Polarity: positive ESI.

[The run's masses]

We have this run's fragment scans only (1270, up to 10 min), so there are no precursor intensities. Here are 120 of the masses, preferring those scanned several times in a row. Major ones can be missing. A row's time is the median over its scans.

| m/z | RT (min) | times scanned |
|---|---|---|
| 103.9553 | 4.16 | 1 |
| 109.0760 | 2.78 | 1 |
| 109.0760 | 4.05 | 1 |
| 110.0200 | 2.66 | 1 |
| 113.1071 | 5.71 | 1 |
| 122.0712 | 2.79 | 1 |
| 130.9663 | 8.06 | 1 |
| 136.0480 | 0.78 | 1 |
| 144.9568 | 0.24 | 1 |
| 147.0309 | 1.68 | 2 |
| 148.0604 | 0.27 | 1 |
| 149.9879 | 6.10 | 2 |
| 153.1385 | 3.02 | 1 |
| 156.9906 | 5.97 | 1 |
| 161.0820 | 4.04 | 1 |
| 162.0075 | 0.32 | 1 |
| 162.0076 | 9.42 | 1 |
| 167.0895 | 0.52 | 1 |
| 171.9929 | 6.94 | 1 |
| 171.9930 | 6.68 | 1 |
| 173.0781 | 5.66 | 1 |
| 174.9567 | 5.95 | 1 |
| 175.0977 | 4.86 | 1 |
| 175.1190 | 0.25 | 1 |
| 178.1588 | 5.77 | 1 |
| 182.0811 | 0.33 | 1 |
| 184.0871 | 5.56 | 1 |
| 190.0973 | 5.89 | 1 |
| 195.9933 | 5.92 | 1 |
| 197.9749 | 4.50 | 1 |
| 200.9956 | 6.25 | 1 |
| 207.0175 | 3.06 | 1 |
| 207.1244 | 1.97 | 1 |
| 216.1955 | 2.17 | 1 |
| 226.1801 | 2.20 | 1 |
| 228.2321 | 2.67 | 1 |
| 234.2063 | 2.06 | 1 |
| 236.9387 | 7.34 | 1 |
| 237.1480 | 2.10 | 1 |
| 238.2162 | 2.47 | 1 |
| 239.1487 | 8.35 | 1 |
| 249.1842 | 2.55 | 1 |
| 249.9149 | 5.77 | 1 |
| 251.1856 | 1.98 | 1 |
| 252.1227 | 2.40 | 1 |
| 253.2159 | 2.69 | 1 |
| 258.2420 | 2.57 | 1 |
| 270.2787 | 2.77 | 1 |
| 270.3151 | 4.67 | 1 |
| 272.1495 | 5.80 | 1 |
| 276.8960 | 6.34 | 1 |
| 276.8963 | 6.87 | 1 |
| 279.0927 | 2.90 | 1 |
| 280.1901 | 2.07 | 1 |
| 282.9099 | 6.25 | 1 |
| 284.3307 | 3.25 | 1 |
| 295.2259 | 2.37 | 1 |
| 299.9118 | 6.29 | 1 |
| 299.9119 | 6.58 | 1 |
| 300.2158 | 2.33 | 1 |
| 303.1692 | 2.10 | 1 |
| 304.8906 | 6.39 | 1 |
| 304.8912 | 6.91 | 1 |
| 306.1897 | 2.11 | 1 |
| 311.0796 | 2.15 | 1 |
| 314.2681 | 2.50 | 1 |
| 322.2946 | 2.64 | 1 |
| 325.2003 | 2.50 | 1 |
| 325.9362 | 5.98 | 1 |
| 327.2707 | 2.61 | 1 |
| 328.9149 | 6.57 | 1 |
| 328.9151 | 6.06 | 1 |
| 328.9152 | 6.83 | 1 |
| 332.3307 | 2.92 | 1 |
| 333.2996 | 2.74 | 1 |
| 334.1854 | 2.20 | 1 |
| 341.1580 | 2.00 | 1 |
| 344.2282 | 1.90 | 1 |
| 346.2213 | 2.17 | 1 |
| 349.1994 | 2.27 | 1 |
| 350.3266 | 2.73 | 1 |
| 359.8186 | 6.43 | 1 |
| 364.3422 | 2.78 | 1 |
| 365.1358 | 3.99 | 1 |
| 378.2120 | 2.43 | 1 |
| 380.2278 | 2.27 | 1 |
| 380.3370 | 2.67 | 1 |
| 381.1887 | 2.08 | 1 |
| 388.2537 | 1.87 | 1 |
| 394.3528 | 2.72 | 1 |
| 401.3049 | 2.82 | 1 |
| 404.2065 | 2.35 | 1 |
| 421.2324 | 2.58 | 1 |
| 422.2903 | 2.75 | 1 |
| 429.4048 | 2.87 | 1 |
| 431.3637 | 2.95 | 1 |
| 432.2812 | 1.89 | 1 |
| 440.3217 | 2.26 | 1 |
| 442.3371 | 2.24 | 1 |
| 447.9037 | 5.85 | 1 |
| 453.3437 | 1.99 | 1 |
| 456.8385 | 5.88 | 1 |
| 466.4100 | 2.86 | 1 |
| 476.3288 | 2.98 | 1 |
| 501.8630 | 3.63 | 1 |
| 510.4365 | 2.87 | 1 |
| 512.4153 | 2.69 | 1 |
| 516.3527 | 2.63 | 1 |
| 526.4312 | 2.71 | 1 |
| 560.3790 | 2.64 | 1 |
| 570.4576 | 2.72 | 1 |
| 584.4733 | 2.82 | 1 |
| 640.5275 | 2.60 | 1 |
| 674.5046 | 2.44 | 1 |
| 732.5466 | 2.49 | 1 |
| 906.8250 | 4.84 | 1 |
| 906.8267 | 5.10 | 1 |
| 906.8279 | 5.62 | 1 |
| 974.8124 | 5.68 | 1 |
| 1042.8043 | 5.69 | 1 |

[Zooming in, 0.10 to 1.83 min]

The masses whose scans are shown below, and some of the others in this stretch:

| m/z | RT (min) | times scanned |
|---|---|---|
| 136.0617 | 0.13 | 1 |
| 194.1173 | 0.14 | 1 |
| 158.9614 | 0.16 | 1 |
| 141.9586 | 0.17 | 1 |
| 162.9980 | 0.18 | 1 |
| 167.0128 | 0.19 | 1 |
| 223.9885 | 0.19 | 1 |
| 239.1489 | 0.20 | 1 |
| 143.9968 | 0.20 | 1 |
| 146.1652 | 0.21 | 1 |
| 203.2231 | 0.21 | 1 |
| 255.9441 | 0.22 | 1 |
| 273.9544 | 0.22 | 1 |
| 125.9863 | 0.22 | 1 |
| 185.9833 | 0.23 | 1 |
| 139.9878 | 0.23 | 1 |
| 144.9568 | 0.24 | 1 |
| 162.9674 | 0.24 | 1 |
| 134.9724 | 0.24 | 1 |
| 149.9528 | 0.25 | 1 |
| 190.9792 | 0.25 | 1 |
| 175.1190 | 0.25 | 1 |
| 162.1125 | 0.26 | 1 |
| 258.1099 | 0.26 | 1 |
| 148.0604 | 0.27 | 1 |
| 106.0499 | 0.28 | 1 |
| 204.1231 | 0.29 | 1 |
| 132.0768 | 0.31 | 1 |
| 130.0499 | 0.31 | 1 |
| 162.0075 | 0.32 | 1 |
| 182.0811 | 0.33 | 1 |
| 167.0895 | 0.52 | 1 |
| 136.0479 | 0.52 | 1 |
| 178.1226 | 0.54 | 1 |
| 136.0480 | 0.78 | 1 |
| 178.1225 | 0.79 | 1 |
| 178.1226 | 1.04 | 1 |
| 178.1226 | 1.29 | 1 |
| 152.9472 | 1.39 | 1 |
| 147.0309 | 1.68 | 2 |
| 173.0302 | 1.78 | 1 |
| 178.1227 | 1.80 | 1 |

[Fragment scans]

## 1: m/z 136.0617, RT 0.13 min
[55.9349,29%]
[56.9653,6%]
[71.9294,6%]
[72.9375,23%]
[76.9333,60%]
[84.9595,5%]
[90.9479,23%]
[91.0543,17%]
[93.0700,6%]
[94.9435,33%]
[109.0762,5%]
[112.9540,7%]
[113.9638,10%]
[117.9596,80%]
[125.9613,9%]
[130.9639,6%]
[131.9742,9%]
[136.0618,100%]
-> Ion formula probably C5H6N5+. This scan alone may not settle the call. Some main peaks are unassigned, so the spectrum may be mixed.

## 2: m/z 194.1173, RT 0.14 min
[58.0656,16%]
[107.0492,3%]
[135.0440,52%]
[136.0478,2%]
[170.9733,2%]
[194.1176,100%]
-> Tentatively (4-carboxyphenyl)methyl-trimethylazanium, C[N+](C)(C)Cc1ccc(C(=O)O)cc1 (C11H16NO2, [M]+).
Assigned peaks: m/z 58.0656 C3H8N+ | m/z 107.0492 C7H7O+ (loss of C4H9NO) | m/z 135.0440 C8H7O2+ (loss of C3H9N) | m/z 194.1176 C11H16NO2+ precursor
Chance of each structure for C11H16NO2 [M]+: (4-carboxyphenyl)methyl-trimethylazanium, C[N+](C)(C)Cc1ccc(C(=O)O)cc1 0.58 | (3-carboxyphenyl)methyl-trimethylazanium, C[N+](C)(C)Cc1cccc(C(=O)O)c1 0.06 | something else 0.36

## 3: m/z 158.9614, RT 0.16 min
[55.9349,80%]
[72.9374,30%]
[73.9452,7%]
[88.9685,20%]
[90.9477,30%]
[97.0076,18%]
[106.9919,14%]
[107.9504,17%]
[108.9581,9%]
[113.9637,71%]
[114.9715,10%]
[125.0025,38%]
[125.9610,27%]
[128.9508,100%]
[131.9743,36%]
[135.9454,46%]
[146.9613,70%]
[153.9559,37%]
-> Likely salt cluster ion.

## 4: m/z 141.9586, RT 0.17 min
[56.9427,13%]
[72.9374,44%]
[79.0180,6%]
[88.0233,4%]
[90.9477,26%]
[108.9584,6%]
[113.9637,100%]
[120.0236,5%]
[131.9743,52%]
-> Likely inorganic or metal-containing ion.

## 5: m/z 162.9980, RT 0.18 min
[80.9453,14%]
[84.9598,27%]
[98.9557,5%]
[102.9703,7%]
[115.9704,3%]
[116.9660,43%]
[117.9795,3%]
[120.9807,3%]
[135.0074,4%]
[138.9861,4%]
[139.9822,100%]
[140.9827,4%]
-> Likely inorganic or metal-containing ion. This scan alone may not settle the call.

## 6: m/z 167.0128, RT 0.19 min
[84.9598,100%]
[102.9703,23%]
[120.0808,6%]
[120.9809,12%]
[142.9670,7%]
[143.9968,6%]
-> Probably not a sample metabolite as such: calcium adduct ion, CaC5H7N2O2+.

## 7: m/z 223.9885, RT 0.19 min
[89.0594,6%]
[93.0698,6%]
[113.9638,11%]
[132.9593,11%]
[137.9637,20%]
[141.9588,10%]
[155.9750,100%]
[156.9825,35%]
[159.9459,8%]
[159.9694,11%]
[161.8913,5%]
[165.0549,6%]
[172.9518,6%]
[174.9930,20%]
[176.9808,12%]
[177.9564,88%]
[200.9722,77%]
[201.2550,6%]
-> Likely inorganic or metal-containing ion.

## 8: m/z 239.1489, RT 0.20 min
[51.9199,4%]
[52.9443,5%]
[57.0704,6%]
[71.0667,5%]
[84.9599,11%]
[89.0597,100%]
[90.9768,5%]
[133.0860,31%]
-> [M+H]+ of C10H22O6, probably pentaethylene glycol, OCCOCCOCCOCCOCCO. Class: Organooxygen compounds.
Assigned peaks: m/z 57.0704 C4H9+ | m/z 89.0597 C4H9O2+ (piece *CCOCCO) | m/z 133.0860 C6H13O3+ (piece *CCOCCOCCO)
Chance of each structure for C10H22O6 [M+H]+: pentaethylene glycol, OCCOCCOCCOCCOCCO 0.75 | something else 0.25

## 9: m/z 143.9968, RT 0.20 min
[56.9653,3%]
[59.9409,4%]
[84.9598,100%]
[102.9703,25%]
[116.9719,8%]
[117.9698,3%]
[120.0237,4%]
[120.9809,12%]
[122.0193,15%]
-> Likely inorganic or metal-containing ion.

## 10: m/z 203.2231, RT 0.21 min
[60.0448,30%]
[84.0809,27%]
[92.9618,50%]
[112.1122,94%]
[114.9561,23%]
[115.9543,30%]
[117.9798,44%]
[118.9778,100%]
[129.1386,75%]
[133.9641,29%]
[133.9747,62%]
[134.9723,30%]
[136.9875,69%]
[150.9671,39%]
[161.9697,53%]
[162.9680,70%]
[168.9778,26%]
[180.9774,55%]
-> Ion formula probably C10H27N4+. Some main peaks are unassigned, so the spectrum may be mixed.

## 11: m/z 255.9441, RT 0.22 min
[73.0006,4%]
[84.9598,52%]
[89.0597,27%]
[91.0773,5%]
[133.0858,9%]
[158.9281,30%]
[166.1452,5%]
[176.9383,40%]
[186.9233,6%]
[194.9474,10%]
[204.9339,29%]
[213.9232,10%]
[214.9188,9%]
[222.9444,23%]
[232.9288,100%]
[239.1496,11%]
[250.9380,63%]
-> Likely inorganic or metal-containing ion.

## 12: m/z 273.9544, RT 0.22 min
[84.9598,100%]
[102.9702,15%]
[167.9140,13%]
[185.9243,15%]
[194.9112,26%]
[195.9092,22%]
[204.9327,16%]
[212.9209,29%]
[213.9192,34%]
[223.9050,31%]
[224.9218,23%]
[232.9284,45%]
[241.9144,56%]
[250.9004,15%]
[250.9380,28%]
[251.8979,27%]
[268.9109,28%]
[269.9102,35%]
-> Likely inorganic or metal-containing ion.

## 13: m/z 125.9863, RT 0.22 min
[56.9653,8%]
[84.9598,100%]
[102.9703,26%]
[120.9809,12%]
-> Probably not a sample metabolite as such: calcium adduct ion, CaC3H4NO2+.

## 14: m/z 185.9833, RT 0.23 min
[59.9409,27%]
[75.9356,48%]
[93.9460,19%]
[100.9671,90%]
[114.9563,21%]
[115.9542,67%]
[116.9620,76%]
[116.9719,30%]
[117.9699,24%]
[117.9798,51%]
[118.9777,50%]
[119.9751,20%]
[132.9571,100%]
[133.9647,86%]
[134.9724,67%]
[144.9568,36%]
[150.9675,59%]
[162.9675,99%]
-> Likely inorganic or metal-containing ion.

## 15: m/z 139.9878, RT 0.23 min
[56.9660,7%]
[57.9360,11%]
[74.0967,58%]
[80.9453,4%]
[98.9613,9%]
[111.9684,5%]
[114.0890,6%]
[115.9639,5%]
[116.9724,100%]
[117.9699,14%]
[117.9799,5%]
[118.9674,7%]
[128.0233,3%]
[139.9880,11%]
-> Likely inorganic or metal-containing ion.

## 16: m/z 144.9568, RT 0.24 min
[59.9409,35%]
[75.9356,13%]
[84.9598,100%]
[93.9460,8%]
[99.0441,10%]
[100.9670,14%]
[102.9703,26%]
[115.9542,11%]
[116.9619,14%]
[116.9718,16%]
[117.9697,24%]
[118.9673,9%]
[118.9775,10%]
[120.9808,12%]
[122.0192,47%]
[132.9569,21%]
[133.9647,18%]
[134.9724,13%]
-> Likely inorganic or metal-containing ion.

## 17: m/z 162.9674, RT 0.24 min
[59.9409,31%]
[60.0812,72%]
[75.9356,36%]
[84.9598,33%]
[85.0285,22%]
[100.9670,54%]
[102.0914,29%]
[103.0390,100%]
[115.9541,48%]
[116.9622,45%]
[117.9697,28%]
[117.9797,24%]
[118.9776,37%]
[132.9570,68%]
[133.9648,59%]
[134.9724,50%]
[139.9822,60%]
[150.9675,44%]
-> Likely inorganic or metal-containing ion.

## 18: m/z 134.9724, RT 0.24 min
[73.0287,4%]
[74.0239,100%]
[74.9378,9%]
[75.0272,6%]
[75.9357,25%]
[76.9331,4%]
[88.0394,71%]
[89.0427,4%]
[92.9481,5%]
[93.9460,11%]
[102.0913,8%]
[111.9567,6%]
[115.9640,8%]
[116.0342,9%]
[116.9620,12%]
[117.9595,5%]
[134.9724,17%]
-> Neutral losses: H2O to 116.9620. No formula scored well. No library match.

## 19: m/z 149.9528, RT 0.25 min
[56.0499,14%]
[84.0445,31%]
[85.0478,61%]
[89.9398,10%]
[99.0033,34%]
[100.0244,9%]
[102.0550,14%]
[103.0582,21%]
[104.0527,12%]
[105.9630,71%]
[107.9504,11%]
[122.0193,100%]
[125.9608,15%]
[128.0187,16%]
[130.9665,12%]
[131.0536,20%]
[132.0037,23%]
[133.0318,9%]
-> Neutral losses: CO2 to 105.9630. No formula scored well. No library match.

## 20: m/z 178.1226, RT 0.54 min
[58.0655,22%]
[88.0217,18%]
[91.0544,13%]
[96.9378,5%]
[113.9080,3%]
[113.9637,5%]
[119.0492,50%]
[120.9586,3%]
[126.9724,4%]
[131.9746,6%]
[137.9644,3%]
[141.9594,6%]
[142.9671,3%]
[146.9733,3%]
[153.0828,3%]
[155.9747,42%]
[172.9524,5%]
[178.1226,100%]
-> Ion formula C11H16NO+; adduct and structure open.
Assigned peaks: m/z 58.0655 C3H8N+ | m/z 91.0544 C7H7+ (loss of C4H9NO) | m/z 119.0492 C8H7O+ (loss of C3H9N) | m/z 178.1226 C11H16NO+ precursor
Chance of each structure for C11H16NO [M]+: trimethyl(phenacyl)azanium, C[N+](C)(C)CC(=O)c1ccccc1 0.23 | (3-formylphenyl)methyl-trimethylazanium, C[N+](C)(C)Cc1cccc(C=O)c1 0.18 | (2-formylphenyl)methyl-trimethylazanium, C[N+](C)(C)Cc1ccccc1C=O 0.17 | (4-formylphenyl)methyl-trimethylazanium, C[N+](C)(C)Cc1ccc(C=O)cc1 0.04 | something else 0.38

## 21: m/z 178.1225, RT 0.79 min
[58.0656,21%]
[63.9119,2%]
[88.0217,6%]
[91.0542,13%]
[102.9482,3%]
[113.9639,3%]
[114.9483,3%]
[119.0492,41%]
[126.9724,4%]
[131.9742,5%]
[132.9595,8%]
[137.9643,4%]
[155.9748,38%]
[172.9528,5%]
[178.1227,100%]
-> Ion formula C11H16NO+; adduct and structure open.
Assigned peaks: m/z 58.0656 C3H8N+ | m/z 91.0542 C7H7+ (loss of C4H9NO) | m/z 119.0492 C8H7O+ (loss of C3H9N) | m/z 178.1227 C11H16NO+ precursor
Chance of each structure for C11H16NO [M]+: trimethyl(phenacyl)azanium, C[N+](C)(C)CC(=O)c1ccccc1 0.23 | (3-formylphenyl)methyl-trimethylazanium, C[N+](C)(C)Cc1cccc(C=O)c1 0.18 | (2-formylphenyl)methyl-trimethylazanium, C[N+](C)(C)Cc1ccccc1C=O 0.17 | (4-formylphenyl)methyl-trimethylazanium, C[N+](C)(C)Cc1ccc(C=O)cc1 0.04 | something else 0.38

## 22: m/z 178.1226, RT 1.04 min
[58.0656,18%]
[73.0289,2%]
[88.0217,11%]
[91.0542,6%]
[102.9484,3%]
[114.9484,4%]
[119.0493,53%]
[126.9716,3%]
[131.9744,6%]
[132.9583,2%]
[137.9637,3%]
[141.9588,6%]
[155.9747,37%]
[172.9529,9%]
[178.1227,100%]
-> Ion formula C11H16NO+; adduct and structure open.
Assigned peaks: m/z 58.0656 C3H8N+ | m/z 91.0542 C7H7+ (loss of C4H9NO) | m/z 119.0493 C8H7O+ (loss of C3H9N) | m/z 178.1227 C11H16NO+ precursor
Chance of each structure for C11H16NO [M]+: trimethyl(phenacyl)azanium, C[N+](C)(C)CC(=O)c1ccccc1 0.23 | (3-formylphenyl)methyl-trimethylazanium, C[N+](C)(C)Cc1cccc(C=O)c1 0.18 | (2-formylphenyl)methyl-trimethylazanium, C[N+](C)(C)Cc1ccccc1C=O 0.17 | (4-formylphenyl)methyl-trimethylazanium, C[N+](C)(C)Cc1ccc(C=O)cc1 0.04 | something else 0.38

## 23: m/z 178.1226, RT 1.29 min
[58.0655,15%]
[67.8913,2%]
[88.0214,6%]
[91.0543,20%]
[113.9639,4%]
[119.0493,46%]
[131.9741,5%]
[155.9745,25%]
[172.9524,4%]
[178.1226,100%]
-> Ion formula C11H16NO+; adduct and structure open.
Assigned peaks: m/z 58.0655 C3H8N+ | m/z 91.0543 C7H7+ (loss of C4H9NO) | m/z 119.0493 C8H7O+ (loss of C3H9N) | m/z 178.1226 C11H16NO+ precursor
Chance of each structure for C11H16NO [M]+: trimethyl(phenacyl)azanium, C[N+](C)(C)CC(=O)c1ccccc1 0.23 | (3-formylphenyl)methyl-trimethylazanium, C[N+](C)(C)Cc1cccc(C=O)c1 0.18 | (2-formylphenyl)methyl-trimethylazanium, C[N+](C)(C)Cc1ccccc1C=O 0.17 | (4-formylphenyl)methyl-trimethylazanium, C[N+](C)(C)Cc1ccc(C=O)cc1 0.04 | something else 0.38

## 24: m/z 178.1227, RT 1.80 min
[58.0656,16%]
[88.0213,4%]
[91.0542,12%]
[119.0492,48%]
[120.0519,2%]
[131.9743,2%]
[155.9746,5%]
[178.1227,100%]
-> Ion formula C11H16NO+; adduct and structure open.
Assigned peaks: m/z 58.0656 C3H8N+ | m/z 91.0542 C7H7+ (loss of C4H9NO) | m/z 119.0492 C8H7O+ (loss of C3H9N) | m/z 178.1227 C11H16NO+ precursor
Chance of each structure for C11H16NO [M]+: (3-formylphenyl)methyl-trimethylazanium, C[N+](C)(C)Cc1cccc(C=O)c1 0.34 | (2-formylphenyl)methyl-trimethylazanium, C[N+](C)(C)Cc1ccccc1C=O 0.27 | trimethyl(phenacyl)azanium, C[N+](C)(C)CC(=O)c1ccccc1 0.16 | (4-formylphenyl)methyl-trimethylazanium, C[N+](C)(C)Cc1ccc(C=O)cc1 0.04 | something else 0.19

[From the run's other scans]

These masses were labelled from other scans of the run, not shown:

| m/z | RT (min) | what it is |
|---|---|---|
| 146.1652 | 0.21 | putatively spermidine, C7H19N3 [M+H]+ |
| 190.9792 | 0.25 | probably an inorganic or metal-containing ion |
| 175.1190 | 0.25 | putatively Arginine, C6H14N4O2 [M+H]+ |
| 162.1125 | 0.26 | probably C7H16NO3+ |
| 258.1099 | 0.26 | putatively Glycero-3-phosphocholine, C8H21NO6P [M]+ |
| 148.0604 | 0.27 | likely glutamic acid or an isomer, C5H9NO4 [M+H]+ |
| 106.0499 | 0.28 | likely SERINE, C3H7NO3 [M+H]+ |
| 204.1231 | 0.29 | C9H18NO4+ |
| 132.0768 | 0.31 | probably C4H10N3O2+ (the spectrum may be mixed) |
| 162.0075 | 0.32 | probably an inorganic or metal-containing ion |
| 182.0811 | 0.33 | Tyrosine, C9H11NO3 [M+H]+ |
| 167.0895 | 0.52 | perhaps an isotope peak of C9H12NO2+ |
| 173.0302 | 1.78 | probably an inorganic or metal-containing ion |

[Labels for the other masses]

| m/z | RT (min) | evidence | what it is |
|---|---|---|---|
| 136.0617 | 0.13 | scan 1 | tentatively C5H6N5+ (the spectrum may be mixed) |
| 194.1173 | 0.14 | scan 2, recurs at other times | tentatively (4-carboxyphenyl)methyl-trimethylazanium, C11H16NO2 [M]+, usually a lab contaminant (perhaps background, or a peak's tail) |
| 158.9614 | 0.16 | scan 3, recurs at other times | probably a salt cluster ion (perhaps background, or a peak's tail) |
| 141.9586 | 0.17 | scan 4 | probably an inorganic or metal-containing ion |
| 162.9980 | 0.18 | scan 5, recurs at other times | probably an inorganic or metal-containing ion (perhaps background, or a peak's tail) |
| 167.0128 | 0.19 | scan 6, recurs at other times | probably a calcium adduct ion (perhaps background, or a peak's tail) |
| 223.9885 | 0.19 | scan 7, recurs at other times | probably an inorganic or metal-containing ion (perhaps background, or a peak's tail) |
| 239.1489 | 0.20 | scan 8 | likely pentaethylene glycol, C10H22O6 [M+H]+, usually a lab contaminant |
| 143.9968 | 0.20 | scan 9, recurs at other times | probably an inorganic or metal-containing ion (perhaps background, or a peak's tail) |
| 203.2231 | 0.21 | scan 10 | tentatively C10H27N4+ (the spectrum may be mixed) |
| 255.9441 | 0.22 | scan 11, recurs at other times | probably an inorganic or metal-containing ion (perhaps background, or a peak's tail) |
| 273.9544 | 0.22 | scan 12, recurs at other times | probably an inorganic or metal-containing ion (perhaps background, or a peak's tail) |
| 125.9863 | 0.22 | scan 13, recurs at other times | probably a calcium adduct ion (perhaps background, or a peak's tail) |
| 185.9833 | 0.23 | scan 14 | probably an inorganic or metal-containing ion |
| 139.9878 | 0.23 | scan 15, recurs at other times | probably an inorganic or metal-containing ion (perhaps background, or a peak's tail) |
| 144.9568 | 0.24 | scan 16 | probably an inorganic or metal-containing ion |
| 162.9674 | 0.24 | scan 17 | probably an inorganic or metal-containing ion |
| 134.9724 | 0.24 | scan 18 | no label |
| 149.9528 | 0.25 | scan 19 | no label |
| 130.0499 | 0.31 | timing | probably [M+H-H2O]+ of the molecule that gives 148.0604 (likely glutamic acid or an isomer) |
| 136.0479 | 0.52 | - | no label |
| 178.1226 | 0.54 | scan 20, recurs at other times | C11H16NO+ (perhaps background, or a peak's tail) |
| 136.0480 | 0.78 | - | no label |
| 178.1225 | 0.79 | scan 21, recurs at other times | C11H16NO+ (perhaps background, or a peak's tail) |
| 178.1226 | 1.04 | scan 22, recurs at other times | C11H16NO+ (perhaps background, or a peak's tail) |
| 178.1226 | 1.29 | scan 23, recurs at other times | C11H16NO+ (perhaps background, or a peak's tail) |
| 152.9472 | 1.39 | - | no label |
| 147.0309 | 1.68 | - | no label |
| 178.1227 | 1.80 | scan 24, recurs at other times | C11H16NO+ (perhaps background, or a peak's tail) |

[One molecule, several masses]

- At 0.27 min, 2 masses probably come from one molecule, likely glutamic acid or an isomer (C5H9NO4): 148.0604 [M+H]+ and 130.0499 [M+H-H2O]+.